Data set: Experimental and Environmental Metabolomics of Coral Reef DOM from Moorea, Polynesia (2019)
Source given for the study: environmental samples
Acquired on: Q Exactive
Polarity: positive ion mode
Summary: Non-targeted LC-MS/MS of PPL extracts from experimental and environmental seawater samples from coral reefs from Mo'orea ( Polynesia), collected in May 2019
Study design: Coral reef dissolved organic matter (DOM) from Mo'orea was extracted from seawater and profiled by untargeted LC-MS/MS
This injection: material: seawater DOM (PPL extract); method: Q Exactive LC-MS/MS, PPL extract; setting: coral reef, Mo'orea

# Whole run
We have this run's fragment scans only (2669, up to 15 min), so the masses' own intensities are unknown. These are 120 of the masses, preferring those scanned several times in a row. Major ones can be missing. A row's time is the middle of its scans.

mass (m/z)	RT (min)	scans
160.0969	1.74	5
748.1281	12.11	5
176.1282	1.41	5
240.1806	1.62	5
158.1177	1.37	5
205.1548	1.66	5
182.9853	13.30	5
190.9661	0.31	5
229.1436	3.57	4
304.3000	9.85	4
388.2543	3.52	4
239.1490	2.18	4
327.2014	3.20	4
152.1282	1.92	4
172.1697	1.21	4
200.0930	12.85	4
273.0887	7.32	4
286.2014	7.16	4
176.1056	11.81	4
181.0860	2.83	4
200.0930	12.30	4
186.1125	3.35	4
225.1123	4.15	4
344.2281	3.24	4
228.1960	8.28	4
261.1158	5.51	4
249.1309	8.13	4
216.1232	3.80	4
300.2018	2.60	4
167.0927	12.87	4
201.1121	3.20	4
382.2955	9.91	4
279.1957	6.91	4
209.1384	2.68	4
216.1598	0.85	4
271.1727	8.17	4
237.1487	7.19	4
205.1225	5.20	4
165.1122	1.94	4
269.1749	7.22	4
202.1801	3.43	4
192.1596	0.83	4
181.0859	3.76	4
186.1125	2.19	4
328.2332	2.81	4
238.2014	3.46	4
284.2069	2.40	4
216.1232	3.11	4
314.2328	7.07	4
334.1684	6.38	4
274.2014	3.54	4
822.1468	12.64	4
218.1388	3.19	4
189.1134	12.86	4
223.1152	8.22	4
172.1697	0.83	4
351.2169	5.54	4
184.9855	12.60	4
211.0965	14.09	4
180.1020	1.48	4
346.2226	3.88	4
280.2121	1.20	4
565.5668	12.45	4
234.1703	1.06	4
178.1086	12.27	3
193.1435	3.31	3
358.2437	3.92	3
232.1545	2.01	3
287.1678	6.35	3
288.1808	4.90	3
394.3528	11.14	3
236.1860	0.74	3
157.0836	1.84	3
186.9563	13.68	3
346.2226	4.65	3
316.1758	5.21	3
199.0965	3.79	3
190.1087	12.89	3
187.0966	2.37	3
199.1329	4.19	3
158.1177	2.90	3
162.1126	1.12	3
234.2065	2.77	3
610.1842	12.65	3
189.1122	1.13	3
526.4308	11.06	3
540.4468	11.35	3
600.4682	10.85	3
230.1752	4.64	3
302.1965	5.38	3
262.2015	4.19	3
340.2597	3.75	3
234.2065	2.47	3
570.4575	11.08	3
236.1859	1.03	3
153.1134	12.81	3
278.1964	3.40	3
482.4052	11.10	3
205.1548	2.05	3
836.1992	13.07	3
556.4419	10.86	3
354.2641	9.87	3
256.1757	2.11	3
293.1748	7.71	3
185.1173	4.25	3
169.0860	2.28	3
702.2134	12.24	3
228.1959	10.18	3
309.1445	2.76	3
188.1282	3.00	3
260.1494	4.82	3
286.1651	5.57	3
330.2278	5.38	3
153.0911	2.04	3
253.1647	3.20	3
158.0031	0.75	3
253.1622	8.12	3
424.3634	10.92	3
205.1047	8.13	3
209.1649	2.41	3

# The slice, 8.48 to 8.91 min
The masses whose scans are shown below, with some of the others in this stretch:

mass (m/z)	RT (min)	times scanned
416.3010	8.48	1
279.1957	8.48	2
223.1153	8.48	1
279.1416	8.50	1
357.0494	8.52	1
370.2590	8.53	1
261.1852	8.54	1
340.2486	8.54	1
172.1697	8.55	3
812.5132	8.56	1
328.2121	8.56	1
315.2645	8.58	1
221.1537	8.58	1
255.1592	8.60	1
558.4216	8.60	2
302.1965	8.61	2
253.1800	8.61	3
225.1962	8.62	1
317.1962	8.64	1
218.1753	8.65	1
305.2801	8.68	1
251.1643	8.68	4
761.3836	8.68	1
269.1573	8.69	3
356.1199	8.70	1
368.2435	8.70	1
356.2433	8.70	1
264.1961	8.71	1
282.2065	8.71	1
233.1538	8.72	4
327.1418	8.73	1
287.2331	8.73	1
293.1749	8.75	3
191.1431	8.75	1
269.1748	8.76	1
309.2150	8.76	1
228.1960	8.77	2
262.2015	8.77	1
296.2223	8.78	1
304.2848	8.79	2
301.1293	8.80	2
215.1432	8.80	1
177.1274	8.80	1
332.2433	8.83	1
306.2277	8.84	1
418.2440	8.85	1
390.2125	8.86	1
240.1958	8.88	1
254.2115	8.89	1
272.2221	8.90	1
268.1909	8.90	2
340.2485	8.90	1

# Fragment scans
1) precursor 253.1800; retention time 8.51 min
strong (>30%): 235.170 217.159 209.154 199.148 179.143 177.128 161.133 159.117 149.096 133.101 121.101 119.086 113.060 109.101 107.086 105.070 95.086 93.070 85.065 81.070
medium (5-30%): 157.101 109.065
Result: Likely formula C15H24O3 ([M+H]+, ion C15H25O3+). (p = 0.89).
Peaks: 235.170 C15H23O2+ (loss of H2O); 217.159 C15H21O+ (loss of 2 H2O); 209.154 C13H21O2+ (loss of C2H4O); 199.148 C15H19+ (loss of 3 H2O); 179.143 C12H19O+ (loss of C3H6O2); 177.128 C12H17O+ (loss of C3H8O2); 161.133 C12H17+ (loss of C3H8O3); 159.117 C12H15+; 157.101 C12H13+; 149.096 C10H13O+; 119.086 C9H11+; 113.060 C6H9O2+; 109.101 C8H13+; 109.065 C7H9O+; 107.086 C8H11+; 105.070 C8H9+; 95.086 C7H11+; 93.070 C7H9+; 85.065 C5H9O+; 81.070 C6H9+

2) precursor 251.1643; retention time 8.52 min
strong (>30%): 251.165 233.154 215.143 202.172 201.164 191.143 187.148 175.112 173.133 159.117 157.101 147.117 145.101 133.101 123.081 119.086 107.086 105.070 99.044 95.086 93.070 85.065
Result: Ion formula C15H23O3+; adduct and structure open. (p = 1.00).
Peaks: 251.165 C15H23O3+ (precursor); 233.154 C15H21O2+ (loss of H2O); 215.143 C15H19O+ (loss of 2 H2O); 191.143 C13H19O+ (loss of C2H4O2); 187.148 C14H19+ (loss of CH2O2 + H2O); 175.112 C12H15O+ (loss of C3H8O2); 173.133 C13H17+ (loss of C2H6O3); 159.117 C12H15+ (loss of C3H8O3); 157.101 C12H13+; 147.117 C11H15+; 145.101 C11H13+; 119.086 C9H11+; 107.086 C8H11+; 105.070 C8H9+; 99.044 C5H7O2+; 95.086 C7H11+; 93.070 C7H9+; 85.065 C5H9O+

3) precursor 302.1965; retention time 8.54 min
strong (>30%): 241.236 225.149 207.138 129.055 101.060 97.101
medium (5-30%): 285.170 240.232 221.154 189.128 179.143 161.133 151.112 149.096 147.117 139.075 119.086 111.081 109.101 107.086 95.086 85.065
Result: Likely formula C15H24O5 ([M+NH4]+, ion C15H28NO5+). (p = 0.98).
Peaks: 285.170 C15H25O5+ (loss of NH3); 225.149 C13H21O3+ (loss of C2H7NO2); 221.154 C14H21O2+; 207.138 C13H19O2+; 189.128 C13H17O+; 179.143 C12H19O+; 161.133 C12H17+; 151.112 C10H15O+; 149.096 C10H13O+; 147.117 C11H15+; 139.075 C8H11O2+; 129.055 C6H9O3+; 119.086 C9H11+; 111.081 C7H11O+; 109.101 C8H13+; 107.086 C8H11+; 101.060 C5H9O2+; 97.101 C7H13+; 95.086 C7H11+; 85.065 C5H9O+

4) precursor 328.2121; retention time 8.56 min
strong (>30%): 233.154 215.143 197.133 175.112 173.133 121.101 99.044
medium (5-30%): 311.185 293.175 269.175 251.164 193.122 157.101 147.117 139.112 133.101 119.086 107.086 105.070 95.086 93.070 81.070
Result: Ion formula C17H30NO5+; adduct and structure open. (p = 1.00).
Peaks: 311.185 C17H27O5+ (loss of NH3); 293.175 C17H25O4+ (loss of H2O + NH3); 269.175 C15H25O4+ (loss of C2H5NO); 251.164 C15H23O3+ (loss of C2H7NO2); 233.154 C15H21O2+; 215.143 C15H19O+; 197.133 C15H17+; 193.122 C12H17O2+; 175.112 C12H15O+; 173.133 C13H17+; 157.101 C12H13+; 147.117 C11H15+; 139.112 C9H15O+; 119.086 C9H11+; 107.086 C8H11+; 105.070 C8H9+; 99.044 C5H7O2+; 95.086 C7H11+; 93.070 C7H9+; 81.070 C6H9+

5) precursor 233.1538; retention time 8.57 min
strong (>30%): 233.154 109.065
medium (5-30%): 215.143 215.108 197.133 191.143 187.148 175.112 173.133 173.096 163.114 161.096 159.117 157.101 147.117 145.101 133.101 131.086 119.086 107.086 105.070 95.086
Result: Ion formula C15H21O2+; adduct and structure open. (p = 1.00).
Peaks: 233.154 C15H21O2+ (precursor); 215.143 C15H19O+ (loss of H2O); 197.133 C15H17+ (loss of 2 H2O); 191.143 C13H19O+ (loss of C2H2O); 187.148 C14H19+ (loss of CH2O2); 175.112 C12H15O+ (loss of C3H6O); 173.133 C13H17+ (loss of C2H4O2); 173.096 C12H13O+ (loss of C3H8O); 161.096 C11H13O+ (loss of C4H8O); 159.117 C12H15+ (loss of C3H6O2); 157.101 C12H13+ (loss of C3H8O2); 147.117 C11H15+ (loss of C4H6O2); 145.101 C11H13+ (loss of C4H8O2); 131.086 C10H11+; 119.086 C9H11+; 109.065 C7H9O+; 107.086 C8H11+; 105.070 C8H9+; 95.086 C7H11+

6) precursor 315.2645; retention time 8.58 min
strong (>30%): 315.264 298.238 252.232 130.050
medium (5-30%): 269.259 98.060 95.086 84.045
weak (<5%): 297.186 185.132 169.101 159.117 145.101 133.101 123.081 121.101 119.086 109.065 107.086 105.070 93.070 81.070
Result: Likely formula C17H34N2O3 ([M+H]+, ion C17H35N2O3+). (p = 0.97).
Possible structures for C17H34N2O3 [M+H]+ (probability): 5-amino-2-(dodecylamino)-5-oxopentanoic acid, CCCCCCCCCCCCNC(CCC(N)=O)C(=O)O, p=11%; none of these, p=89%
Peaks: 315.264 C17H35N2O3+ (precursor); 298.238 C17H32NO3+ (loss of NH3); 269.259 C16H33N2O+ (loss of CH2O2); 252.232 C16H30NO+ (loss of CH5NO2); 145.101 C11H13+; 130.050 C5H8NO3+; 119.086 C9H11+; 98.060 C5H8NO+; 95.086 C7H11+; 84.045 C4H6NO+

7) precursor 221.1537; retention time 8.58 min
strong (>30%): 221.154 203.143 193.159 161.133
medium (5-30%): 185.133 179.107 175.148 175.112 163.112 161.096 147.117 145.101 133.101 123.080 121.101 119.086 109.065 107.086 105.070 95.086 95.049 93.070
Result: Ion formula C14H21O2+; adduct and structure open. (p = 0.99).
Peaks: 221.154 C14H21O2+ (precursor); 203.143 C14H19O+ (loss of H2O); 193.159 C13H21O+ (loss of CO); 185.133 C14H17+ (loss of 2 H2O); 179.107 C11H15O2+ (loss of C3H6); 175.148 C13H19+ (loss of CH2O2); 175.112 C12H15O+ (loss of C2H6O); 163.112 C11H15O+ (loss of C3H6O); 161.133 C12H17+ (loss of C2H4O2); 161.096 C11H13O+ (loss of C3H8O); 147.117 C11H15+ (loss of C3H6O2); 145.101 C11H13+ (loss of C3H8O2); 119.086 C9H11+; 109.065 C7H9O+; 107.086 C8H11+; 105.070 C8H9+; 95.086 C7H11+; 95.049 C6H7O+; 93.070 C7H9+

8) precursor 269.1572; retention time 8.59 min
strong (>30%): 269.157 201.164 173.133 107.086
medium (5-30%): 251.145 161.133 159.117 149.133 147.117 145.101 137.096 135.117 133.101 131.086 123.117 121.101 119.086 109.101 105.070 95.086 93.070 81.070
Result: Ion formula C15H25O2S+; adduct and structure open. (p = 0.94).
Peaks: 269.157 C15H25O2S+ (precursor); 201.164 C15H21+; 173.133 C13H17+; 161.133 C12H17+; 159.117 C12H15+; 149.133 C11H17+; 147.117 C11H15+; 145.101 C11H13+; 137.096 C9H13O+; 135.117 C10H15+; 131.086 C10H11+; 123.117 C9H15+; 119.086 C9H11+; 109.101 C8H13+; 107.086 C8H11+; 105.070 C8H9+; 95.086 C7H11+; 93.070 C7H9+; 81.070 C6H9+

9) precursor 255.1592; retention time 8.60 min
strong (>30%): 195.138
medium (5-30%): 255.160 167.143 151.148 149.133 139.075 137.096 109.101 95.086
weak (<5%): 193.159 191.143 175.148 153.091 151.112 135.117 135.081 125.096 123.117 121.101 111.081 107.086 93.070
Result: Ion formula C14H23O4+; adduct and structure open. (p = 0.99).
Peaks: 255.160 C14H23O4+ (precursor); 195.138 C12H19O2+ (loss of C2H4O2); 193.159 C13H21O+ (loss of CH2O3); 191.143 C13H19O+ (loss of CH2O2 + H2O); 167.143 C11H19O+ (loss of C3H4O3); 151.148 C11H19+; 149.133 C11H17+; 139.075 C8H11O2+; 137.096 C9H13O+; 135.081 C9H11O+; 125.096 C8H13O+; 109.101 C8H13+; 95.086 C7H11+

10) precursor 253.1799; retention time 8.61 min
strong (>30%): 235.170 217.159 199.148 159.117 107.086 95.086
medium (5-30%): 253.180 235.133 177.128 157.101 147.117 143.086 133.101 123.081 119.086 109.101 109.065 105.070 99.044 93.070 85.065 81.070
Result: Likely formula C15H24O3 ([M+H]+, ion C15H25O3+). (p = 0.81).
Peaks: 253.180 C15H25O3+ (precursor); 235.170 C15H23O2+ (loss of H2O); 217.159 C15H21O+ (loss of 2 H2O); 199.148 C15H19+ (loss of 3 H2O); 177.128 C12H17O+ (loss of C3H8O2); 159.117 C12H15+; 157.101 C12H13+; 147.117 C11H15+; 119.086 C9H11+; 109.101 C8H13+; 109.065 C7H9O+; 107.086 C8H11+; 105.070 C8H9+; 99.044 C5H7O2+; 95.086 C7H11+; 93.070 C7H9+; 85.065 C5H9O+; 81.070 C6H9+

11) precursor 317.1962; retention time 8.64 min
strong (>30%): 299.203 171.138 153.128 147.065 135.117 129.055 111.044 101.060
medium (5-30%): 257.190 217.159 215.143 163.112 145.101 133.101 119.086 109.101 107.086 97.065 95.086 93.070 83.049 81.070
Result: Likely formula C16H28O6 ([M+H]+, ion C16H29O6+). (p = 0.93).
Peaks: 217.159 C15H21O+; 215.143 C15H19O+; 171.138 C10H19O2+; 163.112 C11H15O+; 153.128 C10H17O+; 147.065 C6H11O4+; 145.101 C11H13+; 135.117 C10H15+; 129.055 C6H9O3+; 119.086 C9H11+; 111.044 C6H7O2+; 109.101 C8H13+; 107.086 C8H11+; 101.060 C5H9O2+; 97.065 C6H9O+; 95.086 C7H11+; 93.070 C7H9+; 83.049 C5H7O+; 81.070 C6H9+

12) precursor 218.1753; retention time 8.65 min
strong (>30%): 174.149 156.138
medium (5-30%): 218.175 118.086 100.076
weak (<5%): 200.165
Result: Ion formula C11H24NO3+; adduct and structure open. (p = 1.00).
Peaks: 218.175 C11H24NO3+ (precursor); 200.165 C11H22NO2+ (loss of H2O); 174.149 C9H20NO2+ (loss of C2H4O); 156.138 C9H18NO+ (loss of C2H6O2); 118.086 C5H12NO2+; 100.076 C5H10NO+

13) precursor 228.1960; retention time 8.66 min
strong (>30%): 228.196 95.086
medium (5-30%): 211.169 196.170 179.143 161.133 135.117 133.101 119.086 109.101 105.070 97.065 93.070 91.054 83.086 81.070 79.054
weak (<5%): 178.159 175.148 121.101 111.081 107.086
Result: Ion formula C13H26NO2+; adduct and structure open. (p = 1.00).
Peaks: 228.196 C13H26NO2+ (precursor); 211.169 C13H23O2+ (loss of NH3); 196.170 C12H22NO+ (loss of CH4O); 179.143 C12H19O+; 178.159 C12H20N+; 175.148 C13H19+ (loss of 2 H2O + NH3); 161.133 C12H17+; 135.117 C10H15+; 119.086 C9H11+; 111.081 C7H11O+; 109.101 C8H13+; 107.086 C8H11+; 105.070 C8H9+; 97.065 C6H9O+; 95.086 C7H11+; 93.070 C7H9+; 91.054 C7H7+; 83.086 C6H11+; 81.070 C6H9+; 79.054 C6H7+

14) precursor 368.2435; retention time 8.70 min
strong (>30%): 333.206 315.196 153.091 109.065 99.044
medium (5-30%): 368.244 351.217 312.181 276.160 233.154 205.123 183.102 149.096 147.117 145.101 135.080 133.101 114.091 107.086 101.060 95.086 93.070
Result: Ion formula C20H34NO5+; adduct and structure open. (p = 1.00).
Peaks: 368.244 C20H34NO5+ (precursor); 351.217 C20H31O5+ (loss of NH3); 333.206 C20H29O4+ (loss of H2O + NH3); 315.196 C20H27O3+ (loss of 2 H2O + NH3); 312.181 C16H26NO5+ (loss of C4H8); 233.154 C15H21O2+; 205.123 C13H17O2+; 183.102 C10H15O3+; 153.091 C9H13O2+; 149.096 C10H13O+; 147.117 C11H15+; 145.101 C11H13+; 135.080 C9H11O+; 109.065 C7H9O+; 107.086 C8H11+; 101.060 C5H9O2+; 99.044 C5H7O2+; 95.086 C7H11+; 93.070 C7H9+

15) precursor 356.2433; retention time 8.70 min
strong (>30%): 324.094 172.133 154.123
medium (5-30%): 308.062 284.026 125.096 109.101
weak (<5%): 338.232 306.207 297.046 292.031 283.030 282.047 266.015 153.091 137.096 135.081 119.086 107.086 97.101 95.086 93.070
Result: Likely formula C19H33NO5 ([M+H]+, ion C19H34NO5+). (p = 0.98).
Peaks: 172.133 C9H18NO2+; 154.123 C9H16NO+; 125.096 C8H13O+; 109.101 C8H13+; 95.086 C7H11+

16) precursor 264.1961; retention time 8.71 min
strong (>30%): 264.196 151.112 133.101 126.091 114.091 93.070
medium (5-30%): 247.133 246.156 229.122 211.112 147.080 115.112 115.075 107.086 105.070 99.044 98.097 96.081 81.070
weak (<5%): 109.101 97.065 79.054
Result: Ion formula C16H26NO2+; adduct and structure open. (p = 0.99).
Peaks: 264.196 C16H26NO2+ (precursor); 151.112 C10H15O+; 147.080 C10H11O+; 126.091 C7H12NO+; 115.112 C7H15O+; 115.075 C6H11O2+; 114.091 C6H12NO+; 109.101 C8H13+; 107.086 C8H11+; 105.070 C8H9+; 99.044 C5H7O2+; 98.097 C6H12N+; 97.065 C6H9O+; 96.081 C6H10N+; 93.070 C7H9+; 81.070 C6H9+; 79.054 C6H7+

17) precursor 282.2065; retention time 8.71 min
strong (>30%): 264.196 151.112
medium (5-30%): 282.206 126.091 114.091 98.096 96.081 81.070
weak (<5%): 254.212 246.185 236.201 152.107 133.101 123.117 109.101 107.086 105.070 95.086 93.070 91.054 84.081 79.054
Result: Ion formula C16H28NO3+; adduct and structure open. (p = 1.00).
Peaks: 282.206 C16H28NO3+ (precursor); 264.196 C16H26NO2+ (loss of H2O); 236.201 C15H26NO+ (loss of CH2O2); 151.112 C10H15O+; 126.091 C7H12NO+; 114.091 C6H12NO+; 98.096 C6H12N+; 96.081 C6H10N+; 81.070 C6H9+

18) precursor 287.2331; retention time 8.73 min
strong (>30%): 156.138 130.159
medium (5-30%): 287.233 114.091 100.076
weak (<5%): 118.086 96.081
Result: Likely formula C15H30N2O3 ([M+H]+, ion C15H31N2O3+). (p = 0.96).
Peaks: 287.233 C15H31N2O3+ (precursor); 156.138 C9H18NO+; 130.159 C8H20N+; 114.091 C6H12NO+; 100.076 C5H10NO+

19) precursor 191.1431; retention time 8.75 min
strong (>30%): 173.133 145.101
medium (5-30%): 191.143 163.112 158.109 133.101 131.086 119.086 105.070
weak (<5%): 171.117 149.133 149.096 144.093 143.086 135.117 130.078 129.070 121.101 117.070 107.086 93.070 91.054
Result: Ion formula C13H19O+; adduct and structure open. (p = 1.00).
Peaks: 191.143 C13H19O+ (precursor); 173.133 C13H17+ (loss of H2O); 163.112 C11H15O+ (loss of C2H4); 158.109 C12H14+•; 145.101 C11H13+ (loss of C2H6O); 131.086 C10H11+ (loss of C3H8O); 119.086 C9H11+ (loss of C4H8O); 105.070 C8H9+ (loss of C5H10O)

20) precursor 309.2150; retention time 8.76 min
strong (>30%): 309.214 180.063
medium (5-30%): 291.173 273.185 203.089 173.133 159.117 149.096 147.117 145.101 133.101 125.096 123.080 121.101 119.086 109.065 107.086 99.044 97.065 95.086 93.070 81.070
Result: Elutes with scan 18, and the two masses fit one molecule, C15H30N2O3, as [M+H]+ there and [M+Na]+ here. The ion is then C15H30N2NaO3+.
Peaks: 309.214 C15H30N2NaO3+ (precursor); 180.063 C7H11NNaO3+; 173.133 C13H17+; 159.117 C12H15+; 149.096 C10H13O+; 147.117 C11H15+; 145.101 C11H13+; 125.096 C8H13O+; 119.086 C9H11+; 109.065 C7H9O+; 107.086 C8H11+; 99.044 C5H7O2+; 97.065 C6H9O+; 95.086 C7H11+; 93.070 C7H9+; 81.070 C6H9+

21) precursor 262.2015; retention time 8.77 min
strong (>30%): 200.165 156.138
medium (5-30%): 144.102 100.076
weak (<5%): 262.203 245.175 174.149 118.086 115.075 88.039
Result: Ion formula C13H28NO4+; adduct and structure open. (p = 0.99). Class: Carboxylic acids and derivatives.
Peaks: 262.203 C13H28NO4+ (precursor); 200.165 C11H22NO2+ (loss of C2H6O2); 156.138 C9H18NO+; 144.102 C7H14NO2+; 100.076 C5H10NO+; 88.039 C3H6NO2+

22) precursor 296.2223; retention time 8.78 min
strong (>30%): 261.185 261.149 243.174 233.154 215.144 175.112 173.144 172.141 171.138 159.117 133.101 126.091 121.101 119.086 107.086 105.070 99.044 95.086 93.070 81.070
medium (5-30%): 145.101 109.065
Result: Ion formula C17H30NO3+; adduct and structure open. (p = 0.93).
Peaks: 261.185 C17H25O2+ (loss of H2O + NH3); 243.174 C17H23O+ (loss of 2 H2O + NH3); 233.154 C15H21O2+; 215.144 C15H19O+; 171.138 C10H19O2+; 159.117 C12H15+; 145.101 C11H13+; 119.086 C9H11+; 109.065 C7H9O+; 107.086 C8H11+; 105.070 C8H9+; 99.044 C5H7O2+; 95.086 C7H11+; 93.070 C7H9+; 81.070 C6H9+

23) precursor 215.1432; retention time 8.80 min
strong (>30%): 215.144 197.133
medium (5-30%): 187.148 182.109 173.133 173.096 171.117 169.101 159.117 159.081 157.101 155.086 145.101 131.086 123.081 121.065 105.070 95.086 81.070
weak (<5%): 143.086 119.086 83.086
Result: Ion formula C15H19O+; adduct and structure open. (p = 1.00). Class: Prenol lipids.
Peaks: 215.144 C15H19O+ (precursor); 197.133 C15H17+ (loss of H2O); 187.148 C14H19+ (loss of CO); 182.109 C14H14+•; 173.133 C13H17+ (loss of C2H2O); 173.096 C12H13O+ (loss of C3H6); 171.117 C13H15+ (loss of C2H4O); 169.101 C13H13+ (loss of C2H6O); 159.117 C12H15+ (loss of C3H4O); 159.081 C11H11O+ (loss of C4H8); 157.101 C12H13+ (loss of C3H6O); 155.086 C12H11+ (loss of C3H8O); 145.101 C11H13+ (loss of C4H6O); 143.086 C11H11+ (loss of C4H8O); 131.086 C10H11+ (loss of C5H8O); 121.065 C8H9O+ (loss of C7H10); 119.086 C9H11+ (loss of C6H8O); 105.070 C8H9+; 95.086 C7H11+; 83.086 C6H11+; 81.070 C6H9+

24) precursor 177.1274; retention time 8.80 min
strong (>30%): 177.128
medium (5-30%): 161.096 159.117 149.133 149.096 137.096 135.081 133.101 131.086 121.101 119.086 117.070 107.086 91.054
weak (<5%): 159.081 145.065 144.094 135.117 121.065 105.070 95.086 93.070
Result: Ion formula C12H17O+; adduct and structure open. (p = 0.98).
Peaks: 177.128 C12H17O+ (precursor); 161.096 C11H13O+ (loss of CH4); 159.117 C12H15+ (loss of H2O); 149.133 C11H17+ (loss of CO); 149.096 C10H13O+ (loss of C2H4); 137.096 C9H13O+ (loss of C3H4); 135.117 C10H15+ (loss of C2H2O); 135.081 C9H11O+ (loss of C3H6); 131.086 C10H11+ (loss of C2H6O); 121.065 C8H9O+ (loss of C4H8); 119.086 C9H11+ (loss of C3H6O); 117.070 C9H9+ (loss of C3H8O); 107.086 C8H11+ (loss of C4H6O); 105.070 C8H9+ (loss of C4H8O); 95.086 C7H11+ (loss of C5H6O); 93.070 C7H9+ (loss of C5H8O); 91.054 C7H7+ (loss of C5H10O)

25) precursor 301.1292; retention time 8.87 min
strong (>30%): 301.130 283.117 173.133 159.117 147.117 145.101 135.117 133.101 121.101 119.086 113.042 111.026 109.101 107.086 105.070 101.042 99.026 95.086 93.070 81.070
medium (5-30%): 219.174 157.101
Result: Tentative formulas, best first: C15H25O2S2+, score 0.56. If C15H25O2S2+: peaks explained: 219.174 C15H23O+, 173.133 C13H17+, 159.117 C12H15+, 157.101 C12H13+, 147.117 C11H15+, 145.101 C11H13+, 135.117 C10H15+, 119.086 C9H11+, 113.042 C6H9S+, 111.026 C6H7S+, 109.101 C8H13+, 107.086 C8H11+, 105.070 C8H9+, 101.042 C5H9S+, 99.026 C5H7S+, 95.086 C7H11+, 93.070 C7H9+, 81.070 C6H9+.

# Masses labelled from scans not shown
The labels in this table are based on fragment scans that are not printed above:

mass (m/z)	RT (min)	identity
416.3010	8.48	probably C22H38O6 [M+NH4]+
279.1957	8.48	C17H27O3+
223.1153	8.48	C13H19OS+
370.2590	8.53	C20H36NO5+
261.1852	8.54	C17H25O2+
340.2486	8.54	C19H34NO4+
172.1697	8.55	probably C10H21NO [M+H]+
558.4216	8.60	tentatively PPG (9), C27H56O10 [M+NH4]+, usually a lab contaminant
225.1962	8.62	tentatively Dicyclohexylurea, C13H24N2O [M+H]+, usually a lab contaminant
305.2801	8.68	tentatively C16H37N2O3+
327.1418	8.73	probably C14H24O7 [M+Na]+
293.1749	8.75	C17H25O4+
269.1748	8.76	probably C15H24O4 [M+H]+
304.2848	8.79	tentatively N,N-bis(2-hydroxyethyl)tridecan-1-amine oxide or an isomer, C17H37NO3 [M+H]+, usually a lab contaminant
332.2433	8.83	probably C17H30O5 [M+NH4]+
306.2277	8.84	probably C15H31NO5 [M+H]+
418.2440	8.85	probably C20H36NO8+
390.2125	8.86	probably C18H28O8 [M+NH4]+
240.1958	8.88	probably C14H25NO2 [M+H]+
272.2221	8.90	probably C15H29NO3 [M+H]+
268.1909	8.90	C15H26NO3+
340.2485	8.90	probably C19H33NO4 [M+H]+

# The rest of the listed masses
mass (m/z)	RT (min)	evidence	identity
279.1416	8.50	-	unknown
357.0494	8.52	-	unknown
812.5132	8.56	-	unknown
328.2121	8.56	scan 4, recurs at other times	C17H30NO5+ (perhaps background, or a peak's tail)
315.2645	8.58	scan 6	probably C17H34N2O3 [M+H]+
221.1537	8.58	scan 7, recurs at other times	C14H21O2+ (perhaps background, or a peak's tail)
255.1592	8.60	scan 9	C14H23O4+
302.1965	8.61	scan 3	probably C15H24O5 [M+NH4]+
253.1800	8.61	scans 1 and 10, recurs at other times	probably C15H24O3 [M+H]+ (perhaps background, or a peak's tail)
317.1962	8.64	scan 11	probably C16H28O6 [M+H]+
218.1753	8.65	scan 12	C11H24NO3+
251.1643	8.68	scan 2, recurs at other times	C15H23O3+ (perhaps background, or a peak's tail)
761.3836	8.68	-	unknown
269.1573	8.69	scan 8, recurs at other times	C15H25O2S+ (perhaps background, or a peak's tail)
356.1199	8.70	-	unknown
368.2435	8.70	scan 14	C20H34NO5+
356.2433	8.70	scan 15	probably C19H33NO5 [M+H]+
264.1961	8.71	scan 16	C16H26NO2+
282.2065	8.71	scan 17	C16H28NO3+
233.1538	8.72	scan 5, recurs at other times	C15H21O2+ (perhaps background, or a peak's tail)
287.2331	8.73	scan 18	probably C15H30N2O3 [M+H]+
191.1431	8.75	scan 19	C13H19O+
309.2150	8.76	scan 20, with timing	probably [M+Na]+ of the molecule that gives 287.2331 (C15H30N2O3)
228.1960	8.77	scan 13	C13H26NO2+
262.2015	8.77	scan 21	C13H28NO4+
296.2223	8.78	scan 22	C17H30NO3+
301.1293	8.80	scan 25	unknown
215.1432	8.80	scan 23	C15H19O+
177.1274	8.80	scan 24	C12H17O+
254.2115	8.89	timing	probably [M+H-H2O]+ of the molecule that gives 272.2221 (C15H29NO3)

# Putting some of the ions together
- At 8.73 min, 2 masses probably come from one molecule, C15H30N2O3: 287.2331 [M+H]+ and 309.2150 [M+Na]+.
- At 8.90 min, 2 masses probably come from one molecule, C15H29NO3: 272.2221 [M+H]+ and 254.2115 [M+H-H2O]+.